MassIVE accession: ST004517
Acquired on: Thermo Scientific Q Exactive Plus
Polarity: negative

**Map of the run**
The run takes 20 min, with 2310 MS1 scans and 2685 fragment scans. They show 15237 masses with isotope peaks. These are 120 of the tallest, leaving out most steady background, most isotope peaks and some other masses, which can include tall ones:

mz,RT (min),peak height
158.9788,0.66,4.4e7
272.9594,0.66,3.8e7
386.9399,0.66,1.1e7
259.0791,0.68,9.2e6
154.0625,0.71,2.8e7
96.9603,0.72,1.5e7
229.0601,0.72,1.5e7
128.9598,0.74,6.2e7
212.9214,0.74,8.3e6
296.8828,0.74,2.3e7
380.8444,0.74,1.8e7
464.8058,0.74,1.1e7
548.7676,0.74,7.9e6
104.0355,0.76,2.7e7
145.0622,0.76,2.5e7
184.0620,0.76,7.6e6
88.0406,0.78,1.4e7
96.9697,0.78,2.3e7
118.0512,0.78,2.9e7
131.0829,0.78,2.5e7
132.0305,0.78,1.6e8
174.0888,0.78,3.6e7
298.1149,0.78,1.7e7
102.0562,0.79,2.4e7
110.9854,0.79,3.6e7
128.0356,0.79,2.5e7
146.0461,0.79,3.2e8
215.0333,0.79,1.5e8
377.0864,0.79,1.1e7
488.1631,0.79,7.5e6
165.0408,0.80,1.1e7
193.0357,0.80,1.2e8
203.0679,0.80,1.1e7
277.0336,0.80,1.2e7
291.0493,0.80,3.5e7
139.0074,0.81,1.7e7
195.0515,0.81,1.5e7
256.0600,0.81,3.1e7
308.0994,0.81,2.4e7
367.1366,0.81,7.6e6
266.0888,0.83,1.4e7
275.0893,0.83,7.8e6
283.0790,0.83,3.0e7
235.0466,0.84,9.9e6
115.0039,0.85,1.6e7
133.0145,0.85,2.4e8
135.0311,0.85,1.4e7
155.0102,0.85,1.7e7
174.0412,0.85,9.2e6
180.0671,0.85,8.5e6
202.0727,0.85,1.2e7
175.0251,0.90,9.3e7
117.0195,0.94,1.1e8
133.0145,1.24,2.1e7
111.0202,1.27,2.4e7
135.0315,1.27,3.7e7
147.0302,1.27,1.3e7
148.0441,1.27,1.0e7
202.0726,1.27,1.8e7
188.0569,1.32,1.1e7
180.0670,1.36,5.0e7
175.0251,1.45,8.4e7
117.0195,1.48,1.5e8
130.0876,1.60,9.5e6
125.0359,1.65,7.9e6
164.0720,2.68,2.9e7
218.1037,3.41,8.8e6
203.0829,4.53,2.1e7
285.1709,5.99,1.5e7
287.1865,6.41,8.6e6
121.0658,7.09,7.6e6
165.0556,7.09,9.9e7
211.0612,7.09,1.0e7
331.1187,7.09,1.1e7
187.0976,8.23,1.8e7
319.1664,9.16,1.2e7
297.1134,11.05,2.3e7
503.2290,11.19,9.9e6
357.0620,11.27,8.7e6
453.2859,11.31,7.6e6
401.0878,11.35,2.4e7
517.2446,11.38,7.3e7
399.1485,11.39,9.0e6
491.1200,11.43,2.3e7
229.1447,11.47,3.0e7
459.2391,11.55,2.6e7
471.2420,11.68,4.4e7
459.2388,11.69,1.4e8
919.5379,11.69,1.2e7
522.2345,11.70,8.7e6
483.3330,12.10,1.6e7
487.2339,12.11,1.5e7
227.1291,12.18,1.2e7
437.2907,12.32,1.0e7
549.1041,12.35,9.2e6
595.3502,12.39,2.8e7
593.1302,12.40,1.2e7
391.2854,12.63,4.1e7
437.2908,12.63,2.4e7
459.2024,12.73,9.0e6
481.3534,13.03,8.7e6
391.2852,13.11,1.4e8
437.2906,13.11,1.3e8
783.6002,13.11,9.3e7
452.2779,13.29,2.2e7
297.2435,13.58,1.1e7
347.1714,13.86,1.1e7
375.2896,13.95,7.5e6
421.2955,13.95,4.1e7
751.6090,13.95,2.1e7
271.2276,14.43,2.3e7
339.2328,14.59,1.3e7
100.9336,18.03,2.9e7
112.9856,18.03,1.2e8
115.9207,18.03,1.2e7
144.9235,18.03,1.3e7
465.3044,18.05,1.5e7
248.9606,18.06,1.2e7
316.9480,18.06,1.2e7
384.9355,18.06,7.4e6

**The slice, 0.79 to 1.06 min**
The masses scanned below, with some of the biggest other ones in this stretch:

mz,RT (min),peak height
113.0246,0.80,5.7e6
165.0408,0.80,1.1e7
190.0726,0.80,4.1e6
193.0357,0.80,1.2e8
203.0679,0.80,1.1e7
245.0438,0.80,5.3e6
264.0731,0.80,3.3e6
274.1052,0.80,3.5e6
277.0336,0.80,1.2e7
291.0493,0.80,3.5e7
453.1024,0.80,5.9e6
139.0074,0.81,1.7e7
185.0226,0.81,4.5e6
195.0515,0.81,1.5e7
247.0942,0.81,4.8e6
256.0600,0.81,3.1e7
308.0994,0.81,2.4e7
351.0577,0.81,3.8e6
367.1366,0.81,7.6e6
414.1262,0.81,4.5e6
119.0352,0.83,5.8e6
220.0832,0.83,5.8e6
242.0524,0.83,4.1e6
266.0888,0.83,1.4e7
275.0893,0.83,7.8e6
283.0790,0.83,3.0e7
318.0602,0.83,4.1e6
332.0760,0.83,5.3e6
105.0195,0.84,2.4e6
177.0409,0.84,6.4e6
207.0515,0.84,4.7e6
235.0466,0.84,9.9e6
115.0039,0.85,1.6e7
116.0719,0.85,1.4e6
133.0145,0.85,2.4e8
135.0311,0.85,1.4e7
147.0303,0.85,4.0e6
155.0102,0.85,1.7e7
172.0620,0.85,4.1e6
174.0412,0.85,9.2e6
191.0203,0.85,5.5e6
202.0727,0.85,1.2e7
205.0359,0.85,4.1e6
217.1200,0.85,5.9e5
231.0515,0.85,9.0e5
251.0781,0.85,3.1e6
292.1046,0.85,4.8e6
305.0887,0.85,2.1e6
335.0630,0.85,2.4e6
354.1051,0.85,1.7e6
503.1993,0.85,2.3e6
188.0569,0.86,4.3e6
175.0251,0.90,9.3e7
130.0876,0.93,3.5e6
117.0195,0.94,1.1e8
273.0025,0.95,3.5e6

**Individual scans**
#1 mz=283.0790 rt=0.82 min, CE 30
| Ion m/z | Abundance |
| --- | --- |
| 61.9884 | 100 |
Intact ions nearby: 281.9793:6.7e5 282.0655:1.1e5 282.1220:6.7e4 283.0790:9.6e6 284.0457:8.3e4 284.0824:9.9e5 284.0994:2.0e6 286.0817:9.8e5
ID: Tentative composition C8H15N2O9-. This scan alone may not settle the call.

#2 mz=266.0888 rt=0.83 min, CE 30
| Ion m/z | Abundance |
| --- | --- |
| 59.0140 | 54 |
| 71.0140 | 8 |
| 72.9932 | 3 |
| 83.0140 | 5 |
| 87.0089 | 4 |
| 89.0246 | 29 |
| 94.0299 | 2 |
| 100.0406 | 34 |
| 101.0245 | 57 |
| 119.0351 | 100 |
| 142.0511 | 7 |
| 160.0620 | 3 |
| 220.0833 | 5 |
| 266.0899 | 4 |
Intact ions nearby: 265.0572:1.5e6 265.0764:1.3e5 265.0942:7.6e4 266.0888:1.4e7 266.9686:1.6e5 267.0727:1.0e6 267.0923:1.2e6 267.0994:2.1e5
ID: C8H15NO6, seen as [M+HCOO]-. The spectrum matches N-acetylglucosamine, CC(O)=NC1C(O)OC(CO)C(O)C1O (MSI level 2). Could also be N-Acetyl-D-Mannosamine (CC(O)=NC(C=O)C(O)C(O)C(O)CO). Compound class: Organic oxygen compounds / Organooxygen compounds.
Assigned peaks: 266.0899 C9H16NO8- (precursor); 160.0620 C6H10NO4-; 142.0511 C6H8NO3-; 119.0351 C4H7O4-; 101.0245 C4H5O3-; 100.0406 C4H6NO2-; 89.0246 C3H5O3-; 83.0140 C4H3O2-; 72.9932 C2HO3-; 71.0140 C3H3O2-; 59.0140 C2H3O2-

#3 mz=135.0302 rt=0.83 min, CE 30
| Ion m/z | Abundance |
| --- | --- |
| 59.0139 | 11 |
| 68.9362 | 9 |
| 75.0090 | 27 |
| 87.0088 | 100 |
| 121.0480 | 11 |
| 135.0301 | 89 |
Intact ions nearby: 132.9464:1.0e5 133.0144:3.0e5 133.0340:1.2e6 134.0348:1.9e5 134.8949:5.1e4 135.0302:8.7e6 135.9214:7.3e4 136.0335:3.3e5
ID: Composition C4H7O5-; not identified further.
Assigned peaks: 135.0301 C4H7O5- (precursor); 87.0088 C3H3O3- (loss of CH4O2); 75.0090 C2H3O3- (loss of C2H4O2); 59.0139 C2H3O2- (loss of C2H4O3)

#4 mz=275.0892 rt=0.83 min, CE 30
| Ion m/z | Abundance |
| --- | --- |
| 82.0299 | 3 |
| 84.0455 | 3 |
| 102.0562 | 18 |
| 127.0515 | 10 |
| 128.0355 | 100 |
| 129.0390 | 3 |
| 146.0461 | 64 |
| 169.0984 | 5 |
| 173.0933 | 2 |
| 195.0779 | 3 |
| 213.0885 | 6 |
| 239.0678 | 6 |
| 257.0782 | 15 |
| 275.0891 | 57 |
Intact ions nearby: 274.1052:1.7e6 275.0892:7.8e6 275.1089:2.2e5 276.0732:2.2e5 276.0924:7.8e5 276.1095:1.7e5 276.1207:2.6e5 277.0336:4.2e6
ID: Composition C10H15N2O7-; not identified further. Class: Carboxylic acids and derivatives.
Assigned peaks: 275.0891 C10H15N2O7- (precursor); 257.0782 C10H13N2O6- (loss of H2O); 239.0678 C10H11N2O5- (loss of 2 H2O); 213.0885 C9H13N2O4- (loss of CH2O3); 169.0984 C8H13N2O2-; 146.0461 C5H8NO4-; 128.0355 C5H6NO3-; 127.0515 C5H7N2O2-; 102.0562 C4H8NO2-

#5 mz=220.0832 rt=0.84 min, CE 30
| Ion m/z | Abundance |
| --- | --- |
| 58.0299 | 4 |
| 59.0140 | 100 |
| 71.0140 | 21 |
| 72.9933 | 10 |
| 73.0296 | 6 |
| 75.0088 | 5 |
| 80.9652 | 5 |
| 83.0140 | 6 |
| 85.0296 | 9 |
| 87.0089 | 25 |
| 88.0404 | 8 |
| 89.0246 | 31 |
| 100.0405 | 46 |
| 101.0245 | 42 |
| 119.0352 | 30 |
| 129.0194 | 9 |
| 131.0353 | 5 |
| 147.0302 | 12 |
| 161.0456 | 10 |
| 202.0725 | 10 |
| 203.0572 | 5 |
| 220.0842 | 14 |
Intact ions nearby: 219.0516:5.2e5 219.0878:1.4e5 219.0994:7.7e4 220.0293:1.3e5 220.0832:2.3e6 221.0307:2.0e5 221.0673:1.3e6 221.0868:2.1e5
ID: Appears at about the same time as scan 2, and together they fit one molecule, C8H15NO6, as [M+HCOO]- there and [M-H]- here. Level 3: C8H15NO6 | [M-H]- | N-acetylglucosamine or isomer | CC(O)=NC1C(O)OC(CO)C(O)C1O Alternative with the same formula: N-Acetyl-D-Mannosamine (CC(O)=NC(C=O)C(O)C(O)C(O)CO). Class: Organooxygen compounds.
Assigned peaks: 220.0842 C8H14NO6- (precursor); 119.0352 C4H7O4-; 101.0245 C4H5O3-; 100.0405 C4H6NO2-; 89.0246 C3H5O3-; 83.0140 C4H3O2-; 72.9933 C2HO3-; 71.0140 C3H3O2-; 59.0140 C2H3O2-; 58.0299 C2H4NO-

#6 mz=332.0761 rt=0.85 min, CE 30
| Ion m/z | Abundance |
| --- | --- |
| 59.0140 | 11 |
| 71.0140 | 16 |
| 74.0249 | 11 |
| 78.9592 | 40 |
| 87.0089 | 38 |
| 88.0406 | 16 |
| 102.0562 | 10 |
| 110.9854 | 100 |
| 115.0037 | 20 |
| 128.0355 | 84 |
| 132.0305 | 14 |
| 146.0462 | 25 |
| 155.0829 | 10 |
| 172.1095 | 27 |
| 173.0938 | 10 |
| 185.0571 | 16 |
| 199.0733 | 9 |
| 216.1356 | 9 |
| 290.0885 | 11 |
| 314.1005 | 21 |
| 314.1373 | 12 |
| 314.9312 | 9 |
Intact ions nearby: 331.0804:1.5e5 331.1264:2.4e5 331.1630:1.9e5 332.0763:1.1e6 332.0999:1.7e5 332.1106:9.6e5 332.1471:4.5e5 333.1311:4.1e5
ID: Tentative composition C9H19NO10P-. This scan alone may not settle the call. The spectrum may be mixed.
Assigned peaks: 199.0733 C6H16O5P-; 146.0462 C5H8NO4-; 132.0305 C4H6NO4-; 128.0355 C5H6NO3-; 115.0037 C4H3O4-; 110.9854 CH4O4P-; 102.0562 C4H8NO2-; 88.0406 C3H6NO2-; 87.0089 C3H3O3-; 78.9592 O3P-; 74.0249 C2H4NO2-; 71.0140 C3H3O2-; 59.0140 C2H3O2-

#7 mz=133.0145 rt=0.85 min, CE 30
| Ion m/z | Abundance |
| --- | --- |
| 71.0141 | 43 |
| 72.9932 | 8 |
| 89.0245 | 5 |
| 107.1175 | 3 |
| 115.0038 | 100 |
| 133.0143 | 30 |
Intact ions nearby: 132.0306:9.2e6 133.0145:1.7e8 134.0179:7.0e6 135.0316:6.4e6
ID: Composition C4H5O5-; not identified further. Class: Hydroxy acids and derivatives.
Assigned peaks: 133.0143 C4H5O5- (precursor); 115.0038 C4H3O4- (loss of H2O); 89.0245 C3H5O3- (loss of CO2); 72.9932 C2HO3- (loss of C2H4O2); 71.0141 C3H3O2- (loss of CH2O3)

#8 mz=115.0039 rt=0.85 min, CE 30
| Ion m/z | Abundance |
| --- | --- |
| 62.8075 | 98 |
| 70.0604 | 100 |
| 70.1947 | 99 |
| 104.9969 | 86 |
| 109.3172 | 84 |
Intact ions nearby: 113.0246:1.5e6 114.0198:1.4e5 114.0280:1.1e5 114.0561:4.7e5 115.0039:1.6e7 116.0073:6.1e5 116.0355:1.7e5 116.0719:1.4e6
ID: Appears at about the same time as scan 7, which has this ion among its fragments, so it may be a piece broken off in the ion source. From this scan alone: Composition C4H3O4-; not identified further. May be an in-source fragment. Much of the strong signal is not assigned to this ion.

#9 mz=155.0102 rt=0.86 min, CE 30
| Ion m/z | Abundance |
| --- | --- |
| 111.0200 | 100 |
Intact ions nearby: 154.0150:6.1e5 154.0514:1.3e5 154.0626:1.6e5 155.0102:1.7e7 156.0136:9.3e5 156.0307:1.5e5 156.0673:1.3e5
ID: Ion C5H3N2O4-, likely [M-H]- of C5H4N2O4; structure open.
Structure candidates for C5H4N2O4 [M-H]-, most likely first: 0.36 Orotic acid, O=C(O)c1cc(O)nc(O)n1; 0.64 none of these
Assigned peaks: 111.0200 C4H3N2O2- (loss of CO2)

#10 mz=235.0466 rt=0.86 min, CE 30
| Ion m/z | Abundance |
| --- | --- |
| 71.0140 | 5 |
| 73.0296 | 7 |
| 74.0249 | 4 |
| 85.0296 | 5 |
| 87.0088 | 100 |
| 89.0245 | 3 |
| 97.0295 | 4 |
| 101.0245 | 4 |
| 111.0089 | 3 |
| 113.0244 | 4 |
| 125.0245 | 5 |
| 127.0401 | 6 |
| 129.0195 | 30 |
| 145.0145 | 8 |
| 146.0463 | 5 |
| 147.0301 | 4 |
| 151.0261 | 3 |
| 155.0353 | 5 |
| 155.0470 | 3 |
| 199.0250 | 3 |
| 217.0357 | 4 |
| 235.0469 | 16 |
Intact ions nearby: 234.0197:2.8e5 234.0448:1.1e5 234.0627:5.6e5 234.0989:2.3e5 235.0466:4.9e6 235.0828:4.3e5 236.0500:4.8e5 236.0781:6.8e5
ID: Composition C8H11O8-; not identified further.
Assigned peaks: 235.0469 C8H11O8- (precursor); 155.0353 C7H7O4- (loss of CH4O4); 147.0301 C5H7O5- (loss of C3H4O3); 145.0145 C5H5O5- (loss of C3H6O3); 129.0195 C5H5O4-; 127.0401 C6H7O3-; 125.0245 C6H5O3-; 113.0244 C5H5O3-; 101.0245 C4H5O3-; 87.0088 C3H3O3-; 85.0296 C4H5O2-; 73.0296 C3H5O2-; 71.0140 C3H3O2-

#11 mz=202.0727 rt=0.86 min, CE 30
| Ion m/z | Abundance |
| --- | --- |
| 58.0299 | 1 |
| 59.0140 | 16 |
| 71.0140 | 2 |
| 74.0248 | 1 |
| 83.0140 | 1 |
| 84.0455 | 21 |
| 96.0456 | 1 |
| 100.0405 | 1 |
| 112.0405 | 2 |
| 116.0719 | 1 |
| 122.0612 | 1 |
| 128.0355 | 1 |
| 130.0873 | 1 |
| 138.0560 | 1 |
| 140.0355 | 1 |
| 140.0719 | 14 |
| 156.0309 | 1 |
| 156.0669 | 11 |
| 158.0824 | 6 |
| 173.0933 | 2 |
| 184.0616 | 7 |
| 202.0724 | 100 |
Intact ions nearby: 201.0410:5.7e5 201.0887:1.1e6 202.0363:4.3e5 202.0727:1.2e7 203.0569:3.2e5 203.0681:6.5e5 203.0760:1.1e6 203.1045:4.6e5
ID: Composition C8H12NO5-; not identified further.
Assigned peaks: 202.0724 C8H12NO5- (precursor); 184.0616 C8H10NO4- (loss of H2O); 158.0824 C7H12NO3- (loss of CO2); 156.0669 C7H10NO3- (loss of CH2O2); 156.0309 C6H6NO4- (loss of C2H6O); 140.0719 C7H10NO2- (loss of CH2O3); 140.0355 C6H6NO3- (loss of C2H6O2); 138.0560 C7H8NO2- (loss of CH2O2 + H2O); 128.0355 C5H6NO3- (loss of C3H6O2); 122.0612 C7H8NO- (loss of CH4O4); 116.0719 C5H10NO2- (loss of C3H2O3); 112.0405 C5H6NO2- (loss of C3H6O3); 100.0405 C4H6NO2-; 96.0456 C5H6NO-; 84.0455 C4H6NO-; 83.0140 C4H3O2-; 74.0248 C2H4NO2-; 71.0140 C3H3O2-; 59.0140 C2H3O2-; 58.0299 C2H4NO-

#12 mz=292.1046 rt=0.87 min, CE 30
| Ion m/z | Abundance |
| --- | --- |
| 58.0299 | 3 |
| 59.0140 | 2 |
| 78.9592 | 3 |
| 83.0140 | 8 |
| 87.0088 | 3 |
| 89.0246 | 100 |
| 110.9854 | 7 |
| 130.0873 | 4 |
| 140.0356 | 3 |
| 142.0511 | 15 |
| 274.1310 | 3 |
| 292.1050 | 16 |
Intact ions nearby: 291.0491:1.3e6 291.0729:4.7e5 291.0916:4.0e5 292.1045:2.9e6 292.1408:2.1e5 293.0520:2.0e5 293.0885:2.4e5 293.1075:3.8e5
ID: Ion C11H18NO8-, likely [M-H]- of C11H19NO8; structure open. Class: Organooxygen compounds.
Structure candidates for C11H19NO8 [M-H]-, most likely first: 0.75 N-Acetylmuramic acid, CC(=O)NC(C=O)C(OC(C)C(=O)O)C(O)C(O)CO; 0.03 CC(=O)OC1OC(CO)C(O)C(OC(C)C(=O)O)C1N; 0.22 none of these
Assigned peaks: 292.1050 C11H18NO8- (precursor); 142.0511 C6H8NO3-; 130.0873 C6H12NO2-; 89.0246 C3H5O3-; 83.0140 C4H3O2-

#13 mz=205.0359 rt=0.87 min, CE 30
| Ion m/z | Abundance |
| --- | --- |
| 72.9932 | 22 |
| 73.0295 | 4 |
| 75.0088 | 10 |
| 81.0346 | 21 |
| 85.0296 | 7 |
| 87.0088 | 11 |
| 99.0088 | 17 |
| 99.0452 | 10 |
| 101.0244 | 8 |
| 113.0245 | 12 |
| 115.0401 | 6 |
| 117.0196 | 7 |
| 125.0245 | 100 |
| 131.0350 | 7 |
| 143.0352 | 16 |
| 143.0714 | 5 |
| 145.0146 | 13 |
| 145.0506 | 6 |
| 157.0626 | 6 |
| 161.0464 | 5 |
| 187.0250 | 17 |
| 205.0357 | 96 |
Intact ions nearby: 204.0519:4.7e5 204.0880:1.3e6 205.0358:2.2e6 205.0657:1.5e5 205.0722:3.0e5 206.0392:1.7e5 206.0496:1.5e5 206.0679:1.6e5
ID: Composition C7H9O7-; not identified further.
Assigned peaks: 205.0357 C7H9O7- (precursor); 187.0250 C7H7O6- (loss of H2O); 161.0464 C6H9O5- (loss of CO2); 145.0146 C5H5O5- (loss of C2H4O2); 143.0352 C6H7O4- (loss of CH2O3); 131.0350 C5H7O4- (loss of C2H2O3); 125.0245 C6H5O3- (loss of CH4O4); 117.0196 C4H5O4- (loss of C3H4O3); 115.0401 C5H7O3- (loss of C2H2O4); 113.0245 C5H5O3- (loss of C2H4O4); 101.0244 C4H5O3-; 99.0452 C5H7O2-; 99.0088 C4H3O3-; 87.0088 C3H3O3-; 85.0296 C4H5O2-; 81.0346 C5H5O-; 75.0088 C2H3O3-; 73.0295 C3H5O2-; 72.9932 C2HO3-

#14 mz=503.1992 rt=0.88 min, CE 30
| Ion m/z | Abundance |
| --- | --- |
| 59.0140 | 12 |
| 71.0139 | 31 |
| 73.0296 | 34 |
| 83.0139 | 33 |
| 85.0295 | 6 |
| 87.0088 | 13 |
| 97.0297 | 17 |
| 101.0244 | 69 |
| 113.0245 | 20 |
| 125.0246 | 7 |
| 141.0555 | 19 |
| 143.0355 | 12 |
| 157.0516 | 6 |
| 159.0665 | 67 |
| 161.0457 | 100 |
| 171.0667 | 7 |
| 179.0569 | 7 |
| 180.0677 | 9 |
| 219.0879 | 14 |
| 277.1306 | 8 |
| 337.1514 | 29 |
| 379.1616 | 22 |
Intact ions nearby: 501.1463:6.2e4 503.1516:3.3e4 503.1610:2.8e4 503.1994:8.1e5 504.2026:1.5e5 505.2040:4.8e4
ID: Ion C19H35O15-, likely [M+HCOO]- of C18H34O13; structure open.
Assigned peaks: 379.1616 C16H27O10-; 337.1514 C14H25O9-; 219.0879 C9H15O6-; 179.0569 C6H11O6-; 171.0667 C8H11O4-; 161.0457 C6H9O5-; 159.0665 C7H11O4-; 143.0355 C6H7O4-; 141.0555 C7H9O3-; 125.0246 C6H5O3-; 113.0245 C5H5O3-; 101.0244 C4H5O3-; 97.0297 C5H5O2-; 87.0088 C3H3O3-; 85.0295 C4H5O2-; 83.0139 C4H3O2-; 73.0296 C3H5O2-; 71.0139 C3H3O2-; 59.0140 C2H3O2-

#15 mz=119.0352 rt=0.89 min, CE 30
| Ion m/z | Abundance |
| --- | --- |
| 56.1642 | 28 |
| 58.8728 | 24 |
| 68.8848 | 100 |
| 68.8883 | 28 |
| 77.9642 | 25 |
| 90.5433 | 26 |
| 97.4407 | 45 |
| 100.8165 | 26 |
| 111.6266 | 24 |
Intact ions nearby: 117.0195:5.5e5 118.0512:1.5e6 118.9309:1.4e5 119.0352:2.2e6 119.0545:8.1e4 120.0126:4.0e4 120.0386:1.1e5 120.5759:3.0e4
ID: Appears at about the same time as scan 2, whose fragments include this mass, so it may be a piece broken off in the ion source. From this scan alone: Composition C4H7O4-; not identified further. Much of the strong signal is not assigned to this ion.

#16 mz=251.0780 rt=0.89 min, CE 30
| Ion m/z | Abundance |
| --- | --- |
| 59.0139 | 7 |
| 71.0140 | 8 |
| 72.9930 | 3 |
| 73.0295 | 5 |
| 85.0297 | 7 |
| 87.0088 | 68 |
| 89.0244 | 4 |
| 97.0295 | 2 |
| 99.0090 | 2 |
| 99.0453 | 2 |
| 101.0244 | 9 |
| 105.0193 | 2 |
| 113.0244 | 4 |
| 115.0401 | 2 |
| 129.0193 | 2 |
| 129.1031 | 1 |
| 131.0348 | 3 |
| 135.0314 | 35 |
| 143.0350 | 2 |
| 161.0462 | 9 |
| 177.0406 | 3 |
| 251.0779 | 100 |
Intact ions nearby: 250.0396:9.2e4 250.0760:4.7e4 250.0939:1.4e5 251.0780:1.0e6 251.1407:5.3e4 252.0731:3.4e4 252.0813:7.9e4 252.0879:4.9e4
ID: Composition C10H11N4O4-; not identified further.
Assigned peaks: 251.0779 C10H11N4O4- (precursor); 161.0462 C7H5N4O- (loss of C3H6O3); 135.0314 C5H3N4O-; 131.0348 C5H7O4-; 113.0244 C5H5O3-; 101.0244 C4H5O3-; 89.0244 C3H5O3-; 87.0088 C3H3O3-; 85.0297 C4H5O2-; 73.0295 C3H5O2-; 72.9930 C2HO3-; 71.0140 C3H3O2-; 59.0139 C2H3O2-

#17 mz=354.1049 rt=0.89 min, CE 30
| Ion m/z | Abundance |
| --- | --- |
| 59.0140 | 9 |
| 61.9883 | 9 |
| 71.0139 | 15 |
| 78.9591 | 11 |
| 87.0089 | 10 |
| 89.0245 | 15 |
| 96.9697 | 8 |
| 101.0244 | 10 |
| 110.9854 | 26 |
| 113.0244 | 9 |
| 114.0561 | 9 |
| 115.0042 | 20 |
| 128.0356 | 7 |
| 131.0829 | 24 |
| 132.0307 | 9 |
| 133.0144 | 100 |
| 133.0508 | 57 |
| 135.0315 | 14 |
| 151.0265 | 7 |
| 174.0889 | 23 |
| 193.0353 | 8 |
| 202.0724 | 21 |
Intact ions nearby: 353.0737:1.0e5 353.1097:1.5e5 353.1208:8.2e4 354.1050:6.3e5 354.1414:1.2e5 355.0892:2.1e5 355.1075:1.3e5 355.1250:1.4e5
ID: Composition C12H20NO11-; not identified further. This ion alone may not settle the call.
Assigned peaks: 202.0724 C8H12NO5-; 193.0353 C6H9O7-; 133.0508 C5H9O4-; 133.0144 C4H5O5-; 132.0307 C4H6NO4-; 128.0356 C5H6NO3-; 115.0042 C4H3O4-; 114.0561 C5H8NO2-; 113.0244 C5H5O3-; 101.0244 C4H5O3-; 89.0245 C3H5O3-; 87.0089 C3H3O3-; 71.0139 C3H3O2-; 59.0140 C2H3O2-

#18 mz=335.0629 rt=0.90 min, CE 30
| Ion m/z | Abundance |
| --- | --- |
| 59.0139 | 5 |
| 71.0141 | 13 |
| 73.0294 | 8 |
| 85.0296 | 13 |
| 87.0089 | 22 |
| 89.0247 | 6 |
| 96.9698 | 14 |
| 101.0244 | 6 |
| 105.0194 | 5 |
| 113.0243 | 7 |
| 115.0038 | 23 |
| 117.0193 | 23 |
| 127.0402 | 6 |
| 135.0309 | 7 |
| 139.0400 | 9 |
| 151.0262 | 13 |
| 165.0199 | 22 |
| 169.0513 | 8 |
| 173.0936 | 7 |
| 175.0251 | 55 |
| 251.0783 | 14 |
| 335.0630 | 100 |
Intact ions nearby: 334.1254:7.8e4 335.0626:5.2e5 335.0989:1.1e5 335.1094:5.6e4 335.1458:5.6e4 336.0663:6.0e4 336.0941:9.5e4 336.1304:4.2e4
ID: Composition C12H15O11-; not identified further.
Assigned peaks: 335.0630 C12H15O11- (precursor); 251.0783 C9H15O8- (loss of C3O3); 175.0251 C6H7O6-; 169.0513 C8H9O4-; 165.0199 C8H5O4-; 139.0400 C7H7O3-; 127.0402 C6H7O3-; 117.0193 C4H5O4-; 115.0038 C4H3O4-; 113.0243 C5H5O3-; 105.0194 C3H5O4-; 101.0244 C4H5O3-; 89.0247 C3H5O3-; 87.0089 C3H3O3-; 85.0296 C4H5O2-; 73.0294 C3H5O2-; 71.0141 C3H3O2-; 59.0139 C2H3O2-

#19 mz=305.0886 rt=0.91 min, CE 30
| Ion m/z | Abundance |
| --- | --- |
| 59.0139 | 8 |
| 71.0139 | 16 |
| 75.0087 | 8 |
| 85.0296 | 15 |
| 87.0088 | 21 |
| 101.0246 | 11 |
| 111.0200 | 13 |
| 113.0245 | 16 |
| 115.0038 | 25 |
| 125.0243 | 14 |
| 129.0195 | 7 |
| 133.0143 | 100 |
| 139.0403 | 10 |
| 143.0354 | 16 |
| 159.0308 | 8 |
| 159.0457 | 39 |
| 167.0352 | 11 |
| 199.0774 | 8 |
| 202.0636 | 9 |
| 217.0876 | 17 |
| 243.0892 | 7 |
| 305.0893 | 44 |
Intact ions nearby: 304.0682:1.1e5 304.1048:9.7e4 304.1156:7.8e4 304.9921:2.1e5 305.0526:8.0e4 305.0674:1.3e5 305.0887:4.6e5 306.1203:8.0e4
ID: Tentative composition C12H17O9-. The spectrum may be mixed.
Assigned peaks: 305.0893 C12H17O9- (precursor); 167.0352 C8H7O4-; 159.0457 C10H7O2-; 159.0308 C6H7O5-; 143.0354 C6H7O4-; 139.0403 C7H7O3-; 133.0143 C4H5O5-; 129.0195 C5H5O4-; 125.0243 C6H5O3-; 115.0038 C4H3O4-; 113.0245 C5H5O3-; 101.0246 C4H5O3-; 87.0088 C3H3O3-; 85.0296 C4H5O2-; 75.0087 C2H3O3-; 71.0139 C3H3O2-; 59.0139 C2H3O2-

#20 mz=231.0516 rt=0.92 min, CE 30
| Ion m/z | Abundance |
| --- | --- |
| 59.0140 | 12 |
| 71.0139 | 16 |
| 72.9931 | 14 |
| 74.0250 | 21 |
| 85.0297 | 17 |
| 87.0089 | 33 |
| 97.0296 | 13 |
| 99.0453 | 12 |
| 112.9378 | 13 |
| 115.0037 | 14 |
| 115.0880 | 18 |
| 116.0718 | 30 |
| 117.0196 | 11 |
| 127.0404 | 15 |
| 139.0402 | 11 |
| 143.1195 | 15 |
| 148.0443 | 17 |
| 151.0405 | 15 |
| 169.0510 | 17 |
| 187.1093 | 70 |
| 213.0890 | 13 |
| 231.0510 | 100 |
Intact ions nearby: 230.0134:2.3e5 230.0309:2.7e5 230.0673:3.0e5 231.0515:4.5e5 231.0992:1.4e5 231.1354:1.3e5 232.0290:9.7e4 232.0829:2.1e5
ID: Tentative composition C9H11O7-. The spectrum may be mixed.
Assigned peaks: 231.0510 C9H11O7- (precursor); 169.0510 C8H9O4- (loss of CH2O3); 151.0405 C8H7O3- (loss of CH4O4); 139.0402 C7H7O3- (loss of C2H4O4); 127.0404 C6H7O3-; 117.0196 C4H5O4-; 115.0037 C4H3O4-; 99.0453 C5H7O2-; 97.0296 C5H5O2-; 87.0089 C3H3O3-; 85.0297 C4H5O2-; 72.9931 C2HO3-; 71.0139 C3H3O2-; 59.0140 C2H3O2-

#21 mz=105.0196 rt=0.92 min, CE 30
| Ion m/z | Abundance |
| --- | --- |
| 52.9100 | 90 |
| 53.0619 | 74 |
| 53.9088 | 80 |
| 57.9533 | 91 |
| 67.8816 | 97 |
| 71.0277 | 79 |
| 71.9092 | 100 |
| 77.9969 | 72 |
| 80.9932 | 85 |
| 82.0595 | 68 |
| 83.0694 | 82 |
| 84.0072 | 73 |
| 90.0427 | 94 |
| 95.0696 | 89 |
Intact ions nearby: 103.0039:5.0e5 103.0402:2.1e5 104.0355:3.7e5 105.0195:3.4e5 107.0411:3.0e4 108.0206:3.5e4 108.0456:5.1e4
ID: Tentative composition C3H5O4-. Much of the strong signal is not assigned to this ion.

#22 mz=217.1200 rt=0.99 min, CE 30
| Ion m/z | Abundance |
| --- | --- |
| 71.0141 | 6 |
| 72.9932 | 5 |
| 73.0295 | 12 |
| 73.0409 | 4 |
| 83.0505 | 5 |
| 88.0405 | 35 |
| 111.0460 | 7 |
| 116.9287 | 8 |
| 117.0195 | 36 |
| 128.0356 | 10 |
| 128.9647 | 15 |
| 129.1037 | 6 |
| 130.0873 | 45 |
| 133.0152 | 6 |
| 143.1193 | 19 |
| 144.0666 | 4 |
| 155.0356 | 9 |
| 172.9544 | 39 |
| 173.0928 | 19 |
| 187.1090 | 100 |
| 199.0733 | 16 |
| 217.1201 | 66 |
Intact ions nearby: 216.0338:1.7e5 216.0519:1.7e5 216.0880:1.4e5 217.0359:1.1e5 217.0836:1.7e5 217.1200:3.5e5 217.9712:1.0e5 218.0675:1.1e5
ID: [M-H]- of C9H18N2O4; probably Serylleucine, CC(C)CC(NC(=O)C(N)CO)C(=O)O or a near isomer. Class: Carboxylic acids and derivatives. The spectrum may be mixed.
Structure candidates for C9H18N2O4 [M-H]-, most likely first: 0.43 Serylleucine, CC(C)CC(NC(=O)C(N)CO)C(=O)O; 0.07 Ser-Ile, CCC(C)C(NC(=O)C(N)CO)C(=O)O; 0.50 none of these
Assigned peaks: 217.1201 C9H17N2O4- (precursor); 187.1090 C8H15N2O3- (loss of CH2O); 173.0928 C7H13N2O3- (loss of C2H4O); 144.0666 C6H10NO3- (loss of C3H7NO); 143.1193 C7H15N2O- (loss of C2H2O3); 130.0873 C6H12NO2- (loss of C3H5NO2); 129.1037 C6H13N2O- (loss of C3H4O3); 128.0356 C5H6NO3- (loss of C4H11NO); 117.0195 C4H5O4-; 111.0460 C6H7O2-; 88.0405 C3H6NO2-; 83.0505 C5H7O-; 73.0409 C2H5N2O-; 73.0295 C3H5O2-; 72.9932 C2HO3-; 71.0141 C3H3O2-

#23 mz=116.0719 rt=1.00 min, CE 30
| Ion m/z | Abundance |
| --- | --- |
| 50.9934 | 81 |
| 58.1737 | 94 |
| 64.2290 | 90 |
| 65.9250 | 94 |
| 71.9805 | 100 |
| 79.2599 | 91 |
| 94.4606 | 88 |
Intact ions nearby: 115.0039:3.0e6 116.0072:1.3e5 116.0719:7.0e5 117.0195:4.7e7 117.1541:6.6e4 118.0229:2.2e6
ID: Composition C5H10NO2-; not identified further. Much of the strong signal is not assigned to this ion.

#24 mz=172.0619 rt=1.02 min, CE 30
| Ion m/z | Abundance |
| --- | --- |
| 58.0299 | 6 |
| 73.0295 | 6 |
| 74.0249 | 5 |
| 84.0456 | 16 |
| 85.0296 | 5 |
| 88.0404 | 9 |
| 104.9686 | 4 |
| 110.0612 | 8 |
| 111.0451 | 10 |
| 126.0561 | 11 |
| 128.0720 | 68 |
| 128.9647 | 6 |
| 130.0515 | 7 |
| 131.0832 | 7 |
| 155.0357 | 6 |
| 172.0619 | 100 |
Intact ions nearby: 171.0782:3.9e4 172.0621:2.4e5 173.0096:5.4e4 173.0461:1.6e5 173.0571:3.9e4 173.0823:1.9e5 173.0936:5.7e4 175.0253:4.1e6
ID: Composition C7H10NO4-; not identified further. Class: Carboxylic acids and derivatives.
Assigned peaks: 172.0619 C7H10NO4- (precursor); 155.0357 C7H7O4- (loss of NH3); 130.0515 C5H8NO3- (loss of C2H2O); 128.0720 C6H10NO2- (loss of CO2); 126.0561 C6H8NO2- (loss of CH2O2); 111.0451 C6H7O2- (loss of CH3NO2); 110.0612 C6H8NO- (loss of CH2O3); 88.0404 C3H6NO2- (loss of C4H4O2); 85.0296 C4H5O2- (loss of C3H5NO2); 84.0456 C4H6NO- (loss of C3H4O3); 74.0249 C2H4NO2- (loss of C5H6O2); 73.0295 C3H5O2- (loss of C4H5NO2); 58.0299 C2H4NO-

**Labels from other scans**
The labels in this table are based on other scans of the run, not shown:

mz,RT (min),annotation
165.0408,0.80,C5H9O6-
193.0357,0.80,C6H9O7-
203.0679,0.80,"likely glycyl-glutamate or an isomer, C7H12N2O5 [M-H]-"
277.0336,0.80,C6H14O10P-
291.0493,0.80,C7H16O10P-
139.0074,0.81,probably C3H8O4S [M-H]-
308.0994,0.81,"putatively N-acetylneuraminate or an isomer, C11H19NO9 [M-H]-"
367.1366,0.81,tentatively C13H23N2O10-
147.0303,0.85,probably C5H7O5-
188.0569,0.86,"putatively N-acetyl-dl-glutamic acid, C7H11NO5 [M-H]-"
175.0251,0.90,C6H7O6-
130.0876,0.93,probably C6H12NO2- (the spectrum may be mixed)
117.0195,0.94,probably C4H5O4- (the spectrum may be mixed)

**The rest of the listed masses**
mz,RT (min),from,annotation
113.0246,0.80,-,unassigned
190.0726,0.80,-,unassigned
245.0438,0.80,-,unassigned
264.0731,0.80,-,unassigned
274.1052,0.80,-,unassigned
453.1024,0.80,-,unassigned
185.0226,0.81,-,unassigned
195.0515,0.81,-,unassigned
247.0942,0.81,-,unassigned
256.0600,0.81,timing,probably [M+Cl]- of the molecule that gives 266.0888 (putatively N-acetylglucosamine or an isomer)
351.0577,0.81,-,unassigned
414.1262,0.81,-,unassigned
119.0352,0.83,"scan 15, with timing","C4H7O4-, probably an in-source fragment of the molecule that gives 266.0888 (putatively N-acetylglucosamine or an isomer)"
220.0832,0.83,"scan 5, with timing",probably [M-H]- of the molecule that gives 266.0888 (putatively N-acetylglucosamine or an isomer)
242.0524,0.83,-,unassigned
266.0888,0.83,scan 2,"putatively N-acetylglucosamine or an isomer, C8H15NO6 [M+HCOO]-"
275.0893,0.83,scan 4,C10H15N2O7-
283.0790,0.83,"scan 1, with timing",probably [M+NO3]- of the molecule that gives 266.0888 (putatively N-acetylglucosamine or an isomer)
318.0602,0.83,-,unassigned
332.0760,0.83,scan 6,tentatively C9H19NO10P- (the spectrum may be mixed)
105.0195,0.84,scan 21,tentatively C3H5O4- (the spectrum may be mixed)
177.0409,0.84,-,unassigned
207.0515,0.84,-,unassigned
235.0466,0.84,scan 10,C8H11O8-
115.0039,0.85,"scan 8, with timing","C4H3O4-, probably an in-source fragment of the molecule that gives 133.0145 (C4H5O5-)"
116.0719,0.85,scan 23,probably C5H10NO2- (the spectrum may be mixed)
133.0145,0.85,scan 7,C4H5O5-
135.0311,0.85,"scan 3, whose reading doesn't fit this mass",unassigned
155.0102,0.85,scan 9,probably C5H4N2O4 [M-H]-
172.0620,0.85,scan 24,C7H10NO4-
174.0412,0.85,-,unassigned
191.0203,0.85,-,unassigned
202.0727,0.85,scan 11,C8H12NO5-
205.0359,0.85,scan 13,C7H9O7-
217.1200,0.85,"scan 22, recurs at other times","likely Serylleucine or an isomer, C9H18N2O4 [M-H]- (the spectrum may be mixed) (perhaps background, or a peak's tail)"
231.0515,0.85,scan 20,tentatively C9H11O7- (the spectrum may be mixed)
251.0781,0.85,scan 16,C10H11N4O4-
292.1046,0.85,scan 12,probably C11H19NO8 [M-H]-
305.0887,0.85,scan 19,tentatively C12H17O9- (the spectrum may be mixed)
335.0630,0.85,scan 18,C12H15O11-
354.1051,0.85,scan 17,probably C12H20NO11-
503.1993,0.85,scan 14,probably C18H34O13 [M+HCOO]-
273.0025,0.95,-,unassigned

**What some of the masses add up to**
- At 0.83 min, 5 masses probably come from one molecule, putatively N-acetylglucosamine or an isomer (C8H15NO6): 266.0888 [M+HCOO]-, 220.0832 [M-H]-, 256.0600 [M+Cl]-, 283.0790 [M+NO3]- and 119.0352 fragment.